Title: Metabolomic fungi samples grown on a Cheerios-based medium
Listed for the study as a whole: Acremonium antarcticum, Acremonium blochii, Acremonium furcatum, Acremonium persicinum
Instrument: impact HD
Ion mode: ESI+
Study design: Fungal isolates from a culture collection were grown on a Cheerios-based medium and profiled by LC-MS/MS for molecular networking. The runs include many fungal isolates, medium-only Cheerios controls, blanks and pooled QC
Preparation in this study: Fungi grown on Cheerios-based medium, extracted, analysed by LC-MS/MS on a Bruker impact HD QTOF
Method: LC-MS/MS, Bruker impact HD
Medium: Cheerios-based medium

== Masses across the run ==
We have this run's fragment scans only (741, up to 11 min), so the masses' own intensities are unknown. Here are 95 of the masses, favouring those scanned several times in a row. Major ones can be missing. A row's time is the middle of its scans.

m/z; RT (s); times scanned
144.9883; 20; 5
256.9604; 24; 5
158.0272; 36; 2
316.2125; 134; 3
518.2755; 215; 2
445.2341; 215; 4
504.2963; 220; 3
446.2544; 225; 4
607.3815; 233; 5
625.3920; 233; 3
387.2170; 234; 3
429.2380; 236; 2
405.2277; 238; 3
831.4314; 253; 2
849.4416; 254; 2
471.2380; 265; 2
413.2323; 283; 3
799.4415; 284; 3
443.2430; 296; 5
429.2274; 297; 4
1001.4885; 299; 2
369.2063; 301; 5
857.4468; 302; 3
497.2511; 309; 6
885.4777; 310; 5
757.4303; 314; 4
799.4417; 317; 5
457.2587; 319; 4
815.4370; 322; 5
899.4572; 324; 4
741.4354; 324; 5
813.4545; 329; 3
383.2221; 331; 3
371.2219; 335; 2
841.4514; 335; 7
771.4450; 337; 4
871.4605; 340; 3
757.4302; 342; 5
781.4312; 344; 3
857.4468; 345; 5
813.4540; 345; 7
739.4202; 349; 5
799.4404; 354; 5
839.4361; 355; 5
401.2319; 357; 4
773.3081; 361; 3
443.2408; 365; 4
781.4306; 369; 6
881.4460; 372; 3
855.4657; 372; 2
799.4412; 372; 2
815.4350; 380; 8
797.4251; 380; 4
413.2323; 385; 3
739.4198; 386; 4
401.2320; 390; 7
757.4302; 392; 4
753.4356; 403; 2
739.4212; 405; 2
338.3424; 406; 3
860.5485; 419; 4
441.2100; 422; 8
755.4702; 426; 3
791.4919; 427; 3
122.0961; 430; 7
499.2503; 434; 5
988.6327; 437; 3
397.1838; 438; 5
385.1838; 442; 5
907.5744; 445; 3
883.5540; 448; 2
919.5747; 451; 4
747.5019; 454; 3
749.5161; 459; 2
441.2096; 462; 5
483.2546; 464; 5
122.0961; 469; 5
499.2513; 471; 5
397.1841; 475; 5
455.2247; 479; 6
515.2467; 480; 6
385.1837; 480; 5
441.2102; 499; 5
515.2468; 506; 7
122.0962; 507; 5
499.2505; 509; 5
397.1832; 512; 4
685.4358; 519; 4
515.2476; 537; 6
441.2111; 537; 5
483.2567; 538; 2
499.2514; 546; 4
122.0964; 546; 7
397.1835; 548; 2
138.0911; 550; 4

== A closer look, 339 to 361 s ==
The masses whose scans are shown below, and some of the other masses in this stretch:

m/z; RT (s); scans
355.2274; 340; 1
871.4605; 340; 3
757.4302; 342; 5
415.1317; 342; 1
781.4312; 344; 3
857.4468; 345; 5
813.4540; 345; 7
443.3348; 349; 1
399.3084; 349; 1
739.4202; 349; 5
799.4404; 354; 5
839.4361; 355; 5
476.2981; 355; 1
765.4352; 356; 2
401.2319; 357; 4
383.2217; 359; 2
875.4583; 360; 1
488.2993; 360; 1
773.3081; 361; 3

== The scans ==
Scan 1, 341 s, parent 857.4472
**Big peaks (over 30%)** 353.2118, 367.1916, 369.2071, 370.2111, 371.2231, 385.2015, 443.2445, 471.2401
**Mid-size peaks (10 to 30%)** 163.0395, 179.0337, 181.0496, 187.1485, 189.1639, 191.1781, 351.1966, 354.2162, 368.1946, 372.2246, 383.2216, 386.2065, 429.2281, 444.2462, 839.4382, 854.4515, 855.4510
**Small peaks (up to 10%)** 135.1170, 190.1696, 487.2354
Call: Ion formula probably C50H65O12+.
Assigned peaks: m/z 839.4382 C50H63O11+ (H2O lost) | m/z 487.2354 C27H35O8+ | m/z 443.2445 C26H35O6+ | m/z 429.2281 C25H33O6+ | m/z 385.2015 C23H29O5+ | m/z 383.2216 C24H31O4+ | m/z 371.2231 C23H31O4+ | m/z 369.2071 C23H29O4+ | m/z 367.1916 C23H27O4+ | m/z 353.2118 C23H29O3+ | m/z 351.1966 C23H27O3+ | m/z 191.1781 C14H23+ | m/z 189.1639 C14H21+ | m/z 187.1485 C14H19+ | m/z 181.0496 C9H9O4+ | m/z 179.0337 C9H7O4+ | m/z 163.0395 C9H7O3+ | m/z 135.1170 C10H15+

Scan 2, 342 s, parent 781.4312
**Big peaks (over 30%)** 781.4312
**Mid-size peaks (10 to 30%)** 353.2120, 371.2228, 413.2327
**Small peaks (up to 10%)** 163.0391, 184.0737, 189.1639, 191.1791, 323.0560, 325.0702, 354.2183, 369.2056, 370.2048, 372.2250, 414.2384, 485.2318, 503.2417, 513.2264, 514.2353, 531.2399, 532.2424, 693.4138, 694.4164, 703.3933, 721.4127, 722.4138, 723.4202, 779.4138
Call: Precursor loses C2H4O2 to 721.4127.

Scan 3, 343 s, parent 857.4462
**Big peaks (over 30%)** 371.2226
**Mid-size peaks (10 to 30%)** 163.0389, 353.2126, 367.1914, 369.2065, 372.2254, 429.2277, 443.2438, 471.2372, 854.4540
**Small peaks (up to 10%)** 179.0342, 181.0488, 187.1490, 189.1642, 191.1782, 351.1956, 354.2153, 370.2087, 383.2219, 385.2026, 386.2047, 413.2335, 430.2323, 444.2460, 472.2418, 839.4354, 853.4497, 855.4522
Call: Ion formula probably C50H65O12+.
Assigned peaks: m/z 839.4354 C50H63O11+ (H2O lost) | m/z 471.2372 C27H35O7+ | m/z 443.2438 C26H35O6+ | m/z 429.2277 C25H33O6+ | m/z 413.2335 C25H33O5+ | m/z 385.2026 C23H29O5+ | m/z 383.2219 C24H31O4+ | m/z 371.2226 C23H31O4+ | m/z 369.2065 C23H29O4+ | m/z 367.1914 C23H27O4+ | m/z 353.2126 C23H29O3+ | m/z 351.1956 C23H27O3+ | m/z 191.1782 C14H23+ | m/z 189.1642 C14H21+ | m/z 187.1490 C14H19+ | m/z 181.0488 C9H9O4+ | m/z 179.0342 C9H7O4+ | m/z 163.0389 C9H7O3+

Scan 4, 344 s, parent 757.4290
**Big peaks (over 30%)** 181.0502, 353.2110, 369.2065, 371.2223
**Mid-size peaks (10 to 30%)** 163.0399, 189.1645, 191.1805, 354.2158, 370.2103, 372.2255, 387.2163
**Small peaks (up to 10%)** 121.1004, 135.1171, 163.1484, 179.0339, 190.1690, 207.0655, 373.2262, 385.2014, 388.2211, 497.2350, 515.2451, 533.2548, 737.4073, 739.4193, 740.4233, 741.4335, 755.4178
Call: C46H61O9+; most likely C46H60O9 as [M+H]+. No structure assigned.
Assigned peaks: m/z 739.4193 C46H59O8+ (H2O lost) | m/z 533.2548 C32H37O7+ | m/z 515.2451 C32H35O6+ | m/z 387.2163 C23H31O5+ | m/z 385.2014 C23H29O5+ | m/z 371.2223 C23H31O4+ | m/z 369.2065 C23H29O4+ | m/z 353.2110 C23H29O3+ | m/z 207.0655 C11H11O4+ | m/z 191.1805 C14H23+ | m/z 189.1645 C14H21+ | m/z 181.0502 C9H9O4+ | m/z 179.0339 C9H7O4+ | m/z 163.0399 C9H7O3+ | m/z 135.1171 C10H15+ | m/z 121.1004 C9H13+

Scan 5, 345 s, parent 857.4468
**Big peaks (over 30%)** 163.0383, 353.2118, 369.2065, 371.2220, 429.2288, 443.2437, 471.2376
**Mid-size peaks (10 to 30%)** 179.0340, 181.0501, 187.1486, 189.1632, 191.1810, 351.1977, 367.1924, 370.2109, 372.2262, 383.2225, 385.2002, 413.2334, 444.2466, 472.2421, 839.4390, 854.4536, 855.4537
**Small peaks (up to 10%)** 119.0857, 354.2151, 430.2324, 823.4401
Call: Ion formula probably C50H65O12+.
Assigned peaks: m/z 839.4390 C50H63O11+ (H2O lost) | m/z 471.2376 C27H35O7+ | m/z 443.2437 C26H35O6+ | m/z 429.2288 C25H33O6+ | m/z 413.2334 C25H33O5+ | m/z 385.2002 C23H29O5+ | m/z 383.2225 C24H31O4+ | m/z 371.2220 C23H31O4+ | m/z 369.2065 C23H29O4+ | m/z 367.1924 C23H27O4+ | m/z 353.2118 C23H29O3+ | m/z 351.1977 C23H27O3+ | m/z 191.1810 C14H23+ | m/z 189.1632 C14H21+ | m/z 187.1486 C14H19+ | m/z 181.0501 C9H9O4+ | m/z 179.0340 C9H7O4+ | m/z 163.0383 C9H7O3+ | m/z 119.0857 C9H11+

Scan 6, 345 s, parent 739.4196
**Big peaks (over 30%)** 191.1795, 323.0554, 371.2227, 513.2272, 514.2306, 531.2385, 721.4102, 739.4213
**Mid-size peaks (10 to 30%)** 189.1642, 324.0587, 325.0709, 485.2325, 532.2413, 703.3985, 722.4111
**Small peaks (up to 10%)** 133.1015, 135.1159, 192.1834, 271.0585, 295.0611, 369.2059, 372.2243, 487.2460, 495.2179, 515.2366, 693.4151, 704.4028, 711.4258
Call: Ion formula probably C46H59O8+. This ion alone may not settle the call.
Assigned peaks: m/z 739.4213 precursor | m/z 721.4102 C46H57O7+ (H2O lost) | m/z 711.4258 C45H59O7+ (CO lost) | m/z 703.3985 C46H55O6+ (2 H2O lost) | m/z 693.4151 C45H57O6+ (CH2O2 lost) | m/z 531.2385 C32H35O7+ | m/z 513.2272 C32H33O6+ | m/z 495.2179 C32H31O5+ | m/z 487.2460 C31H35O5+ | m/z 485.2325 C31H33O5+ | m/z 371.2227 C23H31O4+ | m/z 369.2059 C23H29O4+ | m/z 325.0709 C18H13O6+ | m/z 323.0554 C18H11O6+ | m/z 295.0611 C17H11O5+ | m/z 271.0585 C15H11O5+ | m/z 191.1795 C14H23+ | m/z 189.1642 C14H21+ | m/z 135.1159 C10H15+ | m/z 133.1015 C10H13+

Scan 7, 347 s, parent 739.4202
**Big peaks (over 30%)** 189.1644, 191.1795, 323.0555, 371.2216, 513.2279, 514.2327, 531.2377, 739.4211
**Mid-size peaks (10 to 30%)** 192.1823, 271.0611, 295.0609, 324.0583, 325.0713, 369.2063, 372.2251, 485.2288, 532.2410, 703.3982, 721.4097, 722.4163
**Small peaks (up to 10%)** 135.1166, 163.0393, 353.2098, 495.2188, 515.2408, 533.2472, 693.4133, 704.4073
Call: Ion formula probably C46H59O8+. This ion alone may not settle the call.
Assigned peaks: m/z 739.4211 precursor | m/z 721.4097 C46H57O7+ (H2O lost) | m/z 703.3982 C46H55O6+ (2 H2O lost) | m/z 693.4133 C45H57O6+ (CH2O2 lost) | m/z 531.2377 C32H35O7+ | m/z 515.2408 C32H35O6+ | m/z 513.2279 C32H33O6+ | m/z 495.2188 C32H31O5+ | m/z 485.2288 C31H33O5+ | m/z 371.2216 C23H31O4+ | m/z 369.2063 C23H29O4+ | m/z 353.2098 C23H29O3+ | m/z 325.0713 C18H13O6+ | m/z 323.0555 C18H11O6+ | m/z 295.0609 C17H11O5+ | m/z 271.0611 C15H11O5+ | m/z 191.1795 C14H23+ | m/z 189.1644 C14H21+ | m/z 163.0393 C9H7O3+ | m/z 135.1166 C10H15+

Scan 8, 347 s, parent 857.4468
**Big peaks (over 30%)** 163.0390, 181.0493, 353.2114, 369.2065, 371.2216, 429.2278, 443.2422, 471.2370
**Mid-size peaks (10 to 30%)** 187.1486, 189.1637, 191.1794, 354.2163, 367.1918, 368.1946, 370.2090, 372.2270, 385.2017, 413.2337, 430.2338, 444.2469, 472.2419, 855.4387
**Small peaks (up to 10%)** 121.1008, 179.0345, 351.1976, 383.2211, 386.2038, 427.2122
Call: Ion formula probably C50H65O12+.
Assigned peaks: m/z 471.2370 C27H35O7+ | m/z 443.2422 C26H35O6+ | m/z 429.2278 C25H33O6+ | m/z 427.2122 C25H31O6+ | m/z 413.2337 C25H33O5+ | m/z 385.2017 C23H29O5+ | m/z 383.2211 C24H31O4+ | m/z 371.2216 C23H31O4+ | m/z 369.2065 C23H29O4+ | m/z 367.1918 C23H27O4+ | m/z 353.2114 C23H29O3+ | m/z 351.1976 C23H27O3+ | m/z 191.1794 C14H23+ | m/z 189.1637 C14H21+ | m/z 187.1486 C14H19+ | m/z 181.0493 C9H9O4+ | m/z 179.0345 C9H7O4+ | m/z 163.0390 C9H7O3+ | m/z 121.1008 C9H13+

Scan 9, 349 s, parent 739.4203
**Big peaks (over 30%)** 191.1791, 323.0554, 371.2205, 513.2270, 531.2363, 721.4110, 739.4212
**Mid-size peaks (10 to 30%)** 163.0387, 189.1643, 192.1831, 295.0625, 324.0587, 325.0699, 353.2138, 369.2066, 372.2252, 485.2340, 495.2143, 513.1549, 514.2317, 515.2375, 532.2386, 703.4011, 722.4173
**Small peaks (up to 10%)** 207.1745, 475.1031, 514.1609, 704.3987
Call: Ion formula probably C46H59O8+. This ion alone may not settle the call.
Assigned peaks: m/z 739.4212 precursor | m/z 721.4110 C46H57O7+ (H2O lost) | m/z 703.4011 C46H55O6+ (2 H2O lost) | m/z 531.2363 C32H35O7+ | m/z 513.2270 C32H33O6+ | m/z 513.1549 C30H25O8+ | m/z 495.2143 C32H31O5+ | m/z 485.2340 C31H33O5+ | m/z 371.2205 C23H31O4+ | m/z 369.2066 C23H29O4+ | m/z 353.2138 C23H29O3+ | m/z 325.0699 C18H13O6+ | m/z 323.0554 C18H11O6+ | m/z 295.0625 C17H11O5+ | m/z 207.1745 C14H23O+ | m/z 191.1791 C14H23+ | m/z 189.1643 C14H21+ | m/z 163.0387 C9H7O3+

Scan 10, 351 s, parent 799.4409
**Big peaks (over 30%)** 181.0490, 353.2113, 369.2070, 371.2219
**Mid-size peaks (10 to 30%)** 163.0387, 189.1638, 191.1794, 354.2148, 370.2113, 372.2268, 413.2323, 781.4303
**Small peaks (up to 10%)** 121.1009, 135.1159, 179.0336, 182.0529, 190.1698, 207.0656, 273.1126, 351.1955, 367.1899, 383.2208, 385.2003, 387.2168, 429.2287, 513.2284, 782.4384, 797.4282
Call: Ion formula probably C48H63O10+. This scan alone may not settle the call.
Assigned peaks: m/z 781.4303 C48H61O9+ (H2O lost) | m/z 513.2284 C32H33O6+ | m/z 429.2287 C25H33O6+ | m/z 413.2323 C25H33O5+ | m/z 387.2168 C23H31O5+ | m/z 385.2003 C23H29O5+ | m/z 383.2208 C24H31O4+ | m/z 371.2219 C23H31O4+ | m/z 369.2070 C23H29O4+ | m/z 367.1899 C23H27O4+ | m/z 353.2113 C23H29O3+ | m/z 351.1955 C23H27O3+ | m/z 273.1126 C16H17O4+ | m/z 207.0656 C11H11O4+ | m/z 191.1794 C14H23+ | m/z 189.1638 C14H21+ | m/z 181.0490 C9H9O4+ | m/z 179.0336 C9H7O4+ | m/z 163.0387 C9H7O3+ | m/z 135.1159 C10H15+ | m/z 121.1009 C9H13+

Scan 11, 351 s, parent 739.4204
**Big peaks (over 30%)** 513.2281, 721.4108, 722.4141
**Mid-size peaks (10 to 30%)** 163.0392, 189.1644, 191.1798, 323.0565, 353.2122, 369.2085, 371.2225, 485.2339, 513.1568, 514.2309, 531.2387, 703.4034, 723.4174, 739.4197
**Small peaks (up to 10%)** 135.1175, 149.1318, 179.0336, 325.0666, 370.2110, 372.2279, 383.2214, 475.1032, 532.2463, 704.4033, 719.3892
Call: Ion formula probably C46H59O8+. This ion alone may not settle the call.
Assigned peaks: m/z 739.4197 precursor | m/z 721.4108 C46H57O7+ (H2O lost) | m/z 703.4034 C46H55O6+ (2 H2O lost) | m/z 531.2387 C32H35O7+ | m/z 513.2281 C32H33O6+ | m/z 513.1568 C30H25O8+ | m/z 485.2339 C31H33O5+ | m/z 383.2214 C24H31O4+ | m/z 371.2225 C23H31O4+ | m/z 369.2085 C23H29O4+ | m/z 353.2122 C23H29O3+ | m/z 323.0565 C18H11O6+ | m/z 191.1798 C14H23+ | m/z 189.1644 C14H21+ | m/z 179.0336 C9H7O4+ | m/z 163.0392 C9H7O3+ | m/z 149.1318 C11H17+ | m/z 135.1175 C10H15+

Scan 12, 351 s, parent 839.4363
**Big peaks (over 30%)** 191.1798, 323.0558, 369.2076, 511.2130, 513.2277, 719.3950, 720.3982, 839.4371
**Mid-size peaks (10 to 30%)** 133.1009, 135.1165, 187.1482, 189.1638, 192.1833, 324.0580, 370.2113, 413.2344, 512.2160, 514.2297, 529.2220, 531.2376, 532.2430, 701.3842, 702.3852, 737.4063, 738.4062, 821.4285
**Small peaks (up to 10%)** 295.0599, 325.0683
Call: Ion formula probably C50H63O11+. This ion alone may not settle the call.
Assigned peaks: m/z 839.4371 precursor | m/z 821.4285 C50H61O10+ (H2O lost) | m/z 737.4063 C46H57O8+ | m/z 719.3950 C46H55O7+ | m/z 531.2376 C32H35O7+ | m/z 529.2220 C32H33O7+ | m/z 513.2277 C32H33O6+ | m/z 511.2130 C32H31O6+ | m/z 413.2344 C25H33O5+ | m/z 369.2076 C23H29O4+ | m/z 325.0683 C18H13O6+ | m/z 323.0558 C18H11O6+ | m/z 295.0599 C17H11O5+ | m/z 191.1798 C14H23+ | m/z 189.1638 C14H21+ | m/z 187.1482 C14H19+ | m/z 135.1165 C10H15+ | m/z 133.1009 C10H13+

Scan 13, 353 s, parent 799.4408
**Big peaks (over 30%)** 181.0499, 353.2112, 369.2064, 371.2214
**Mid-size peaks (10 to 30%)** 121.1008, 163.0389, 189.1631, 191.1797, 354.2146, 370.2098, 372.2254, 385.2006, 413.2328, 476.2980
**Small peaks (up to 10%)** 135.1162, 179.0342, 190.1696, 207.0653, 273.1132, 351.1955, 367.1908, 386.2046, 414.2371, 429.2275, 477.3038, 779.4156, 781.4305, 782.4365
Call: Ion formula probably C48H63O10+. This scan alone may not settle the call.
Assigned peaks: m/z 781.4305 C48H61O9+ (H2O lost) | m/z 429.2275 C25H33O6+ | m/z 413.2328 C25H33O5+ | m/z 385.2006 C23H29O5+ | m/z 371.2214 C23H31O4+ | m/z 369.2064 C23H29O4+ | m/z 367.1908 C23H27O4+ | m/z 353.2112 C23H29O3+ | m/z 351.1955 C23H27O3+ | m/z 273.1132 C16H17O4+ | m/z 207.0653 C11H11O4+ | m/z 191.1797 C14H23+ | m/z 189.1631 C14H21+ | m/z 181.0499 C9H9O4+ | m/z 179.0342 C9H7O4+ | m/z 163.0389 C9H7O3+ | m/z 135.1162 C10H15+ | m/z 121.1008 C9H13+

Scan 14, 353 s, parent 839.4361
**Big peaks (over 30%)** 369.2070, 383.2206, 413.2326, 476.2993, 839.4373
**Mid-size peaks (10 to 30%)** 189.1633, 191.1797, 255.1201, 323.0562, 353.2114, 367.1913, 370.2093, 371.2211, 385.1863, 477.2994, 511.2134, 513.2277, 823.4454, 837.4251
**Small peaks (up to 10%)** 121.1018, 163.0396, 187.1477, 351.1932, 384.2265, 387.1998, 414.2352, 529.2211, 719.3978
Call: Ion formula probably C50H63O11+. This ion alone may not settle the call.
Assigned peaks: m/z 839.4373 precursor | m/z 719.3978 C46H55O7+ | m/z 529.2211 C32H33O7+ | m/z 513.2277 C32H33O6+ | m/z 477.2994 C31H41O4+ | m/z 413.2326 C25H33O5+ | m/z 387.1998 C19H31O8+ | m/z 385.1863 C19H29O8+ | m/z 383.2206 C24H31O4+ | m/z 371.2211 C23H31O4+ | m/z 369.2070 C23H29O4+ | m/z 367.1913 C23H27O4+ | m/z 353.2114 C23H29O3+ | m/z 351.1932 C23H27O3+ | m/z 323.0562 C18H11O6+ | m/z 191.1797 C14H23+ | m/z 189.1633 C14H21+ | m/z 187.1477 C14H19+ | m/z 163.0396 C9H7O3+ | m/z 121.1018 C9H13+

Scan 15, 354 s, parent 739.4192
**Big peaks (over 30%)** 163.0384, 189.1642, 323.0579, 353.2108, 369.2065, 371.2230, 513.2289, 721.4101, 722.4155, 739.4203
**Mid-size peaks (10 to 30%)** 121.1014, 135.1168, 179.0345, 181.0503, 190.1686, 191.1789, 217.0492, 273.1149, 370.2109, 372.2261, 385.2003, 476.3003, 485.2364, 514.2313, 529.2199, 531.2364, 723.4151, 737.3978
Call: Ion formula probably C46H59O8+. This ion alone may not settle the call.
Assigned peaks: m/z 739.4203 precursor | m/z 721.4101 C46H57O7+ (H2O lost) | m/z 531.2364 C32H35O7+ | m/z 529.2199 C32H33O7+ | m/z 513.2289 C32H33O6+ | m/z 485.2364 C31H33O5+ | m/z 385.2003 C23H29O5+ | m/z 371.2230 C23H31O4+ | m/z 369.2065 C23H29O4+ | m/z 353.2108 C23H29O3+ | m/z 217.0492 C12H9O4+ | m/z 191.1789 C14H23+ | m/z 189.1642 C14H21+ | m/z 181.0503 C9H9O4+ | m/z 179.0345 C9H7O4+ | m/z 163.0384 C9H7O3+ | m/z 135.1168 C10H15+ | m/z 121.1014 C9H13+

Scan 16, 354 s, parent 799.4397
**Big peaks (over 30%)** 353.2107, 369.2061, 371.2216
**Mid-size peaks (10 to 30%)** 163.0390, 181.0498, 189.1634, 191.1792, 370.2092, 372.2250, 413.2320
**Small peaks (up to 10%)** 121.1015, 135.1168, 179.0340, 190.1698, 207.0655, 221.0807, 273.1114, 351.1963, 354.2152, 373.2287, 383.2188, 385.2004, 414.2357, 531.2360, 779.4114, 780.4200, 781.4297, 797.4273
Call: Ion formula probably C48H63O10+. This scan alone may not settle the call.
Assigned peaks: m/z 781.4297 C48H61O9+ (H2O lost) | m/z 413.2320 C25H33O5+ | m/z 385.2004 C23H29O5+ | m/z 383.2188 C24H31O4+ | m/z 371.2216 C23H31O4+ | m/z 369.2061 C23H29O4+ | m/z 353.2107 C23H29O3+ | m/z 351.1963 C23H27O3+ | m/z 273.1114 C16H17O4+ | m/z 191.1792 C14H23+ | m/z 189.1634 C14H21+ | m/z 181.0498 C9H9O4+ | m/z 179.0340 C9H7O4+ | m/z 163.0390 C9H7O3+ | m/z 135.1168 C10H15+ | m/z 121.1015 C9H13+

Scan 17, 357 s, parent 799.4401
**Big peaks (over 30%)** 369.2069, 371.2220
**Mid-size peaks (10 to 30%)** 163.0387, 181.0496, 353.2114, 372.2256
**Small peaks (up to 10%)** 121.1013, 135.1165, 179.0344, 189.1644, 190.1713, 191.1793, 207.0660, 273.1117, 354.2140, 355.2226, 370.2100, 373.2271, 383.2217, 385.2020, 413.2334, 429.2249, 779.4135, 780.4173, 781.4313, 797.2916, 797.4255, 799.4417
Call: Ion formula probably C48H63O10+. This scan alone may not settle the call.
Assigned peaks: m/z 799.4417 precursor | m/z 413.2334 C25H33O5+ | m/z 385.2020 C23H29O5+ | m/z 371.2220 C23H31O4+ | m/z 369.2069 C23H29O4+ | m/z 353.2114 C23H29O3+ | m/z 191.1793 C14H23+ | m/z 189.1644 C14H21+ | m/z 181.0496 C9H9O4+ | m/z 179.0344 C9H7O4+ | m/z 163.0387 C9H7O3+

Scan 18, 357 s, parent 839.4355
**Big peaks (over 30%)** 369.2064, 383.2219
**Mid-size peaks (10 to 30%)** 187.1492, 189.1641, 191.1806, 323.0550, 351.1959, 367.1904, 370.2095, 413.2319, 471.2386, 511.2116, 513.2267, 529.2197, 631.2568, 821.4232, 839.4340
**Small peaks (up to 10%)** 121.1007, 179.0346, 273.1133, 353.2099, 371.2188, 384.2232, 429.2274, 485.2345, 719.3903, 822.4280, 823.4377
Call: Ion formula probably C50H63O11+. This ion alone may not settle the call.
Assigned peaks: m/z 839.4340 precursor | m/z 821.4232 C50H61O10+ (H2O lost) | m/z 719.3903 C46H55O7+ | m/z 631.2568 C36H39O10+ | m/z 529.2197 C32H33O7+ | m/z 513.2267 C32H33O6+ | m/z 511.2116 C32H31O6+ | m/z 471.2386 C27H35O7+ | m/z 429.2274 C25H33O6+ | m/z 413.2319 C25H33O5+ | m/z 383.2219 C24H31O4+ | m/z 371.2188 C23H31O4+ | m/z 369.2064 C23H29O4+ | m/z 367.1904 C23H27O4+ | m/z 353.2099 C23H29O3+ | m/z 351.1959 C23H27O3+ | m/z 323.0550 C18H11O6+ | m/z 273.1133 C16H17O4+ | m/z 191.1806 C14H23+ | m/z 189.1641 C14H21+ | m/z 187.1492 C14H19+ | m/z 179.0346 C9H7O4+ | m/z 121.1007 C9H13+

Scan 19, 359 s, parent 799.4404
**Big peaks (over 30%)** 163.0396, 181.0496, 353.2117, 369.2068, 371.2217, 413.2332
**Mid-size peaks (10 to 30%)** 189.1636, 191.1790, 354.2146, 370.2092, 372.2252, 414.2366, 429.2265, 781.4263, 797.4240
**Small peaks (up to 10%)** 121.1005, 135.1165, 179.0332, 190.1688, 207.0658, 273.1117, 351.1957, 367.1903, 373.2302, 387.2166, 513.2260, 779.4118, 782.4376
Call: Ion formula probably C48H63O10+. This scan alone may not settle the call.
Assigned peaks: m/z 781.4263 C48H61O9+ (H2O lost) | m/z 513.2260 C32H33O6+ | m/z 429.2265 C25H33O6+ | m/z 413.2332 C25H33O5+ | m/z 387.2166 C23H31O5+ | m/z 371.2217 C23H31O4+ | m/z 369.2068 C23H29O4+ | m/z 367.1903 C23H27O4+ | m/z 353.2117 C23H29O3+ | m/z 351.1957 C23H27O3+ | m/z 273.1117 C16H17O4+ | m/z 207.0658 C11H11O4+ | m/z 191.1790 C14H23+ | m/z 189.1636 C14H21+ | m/z 181.0496 C9H9O4+ | m/z 179.0332 C9H7O4+ | m/z 163.0396 C9H7O3+ | m/z 135.1165 C10H15+ | m/z 121.1005 C9H13+

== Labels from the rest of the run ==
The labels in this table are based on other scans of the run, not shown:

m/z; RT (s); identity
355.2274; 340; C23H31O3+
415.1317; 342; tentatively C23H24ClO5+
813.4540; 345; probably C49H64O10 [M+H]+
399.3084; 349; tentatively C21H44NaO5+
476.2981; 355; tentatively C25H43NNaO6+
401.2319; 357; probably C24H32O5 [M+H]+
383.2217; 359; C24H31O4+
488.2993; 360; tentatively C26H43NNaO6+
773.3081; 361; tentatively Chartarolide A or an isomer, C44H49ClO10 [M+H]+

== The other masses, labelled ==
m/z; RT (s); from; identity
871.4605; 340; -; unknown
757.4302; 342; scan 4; probably C46H60O9 [M+H]+
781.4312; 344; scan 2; unknown
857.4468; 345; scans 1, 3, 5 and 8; tentatively C50H65O12+
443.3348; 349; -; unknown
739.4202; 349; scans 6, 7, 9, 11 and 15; tentatively C46H59O8+
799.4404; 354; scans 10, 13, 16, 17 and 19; tentatively C48H63O10+
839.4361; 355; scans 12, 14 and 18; tentatively C50H63O11+
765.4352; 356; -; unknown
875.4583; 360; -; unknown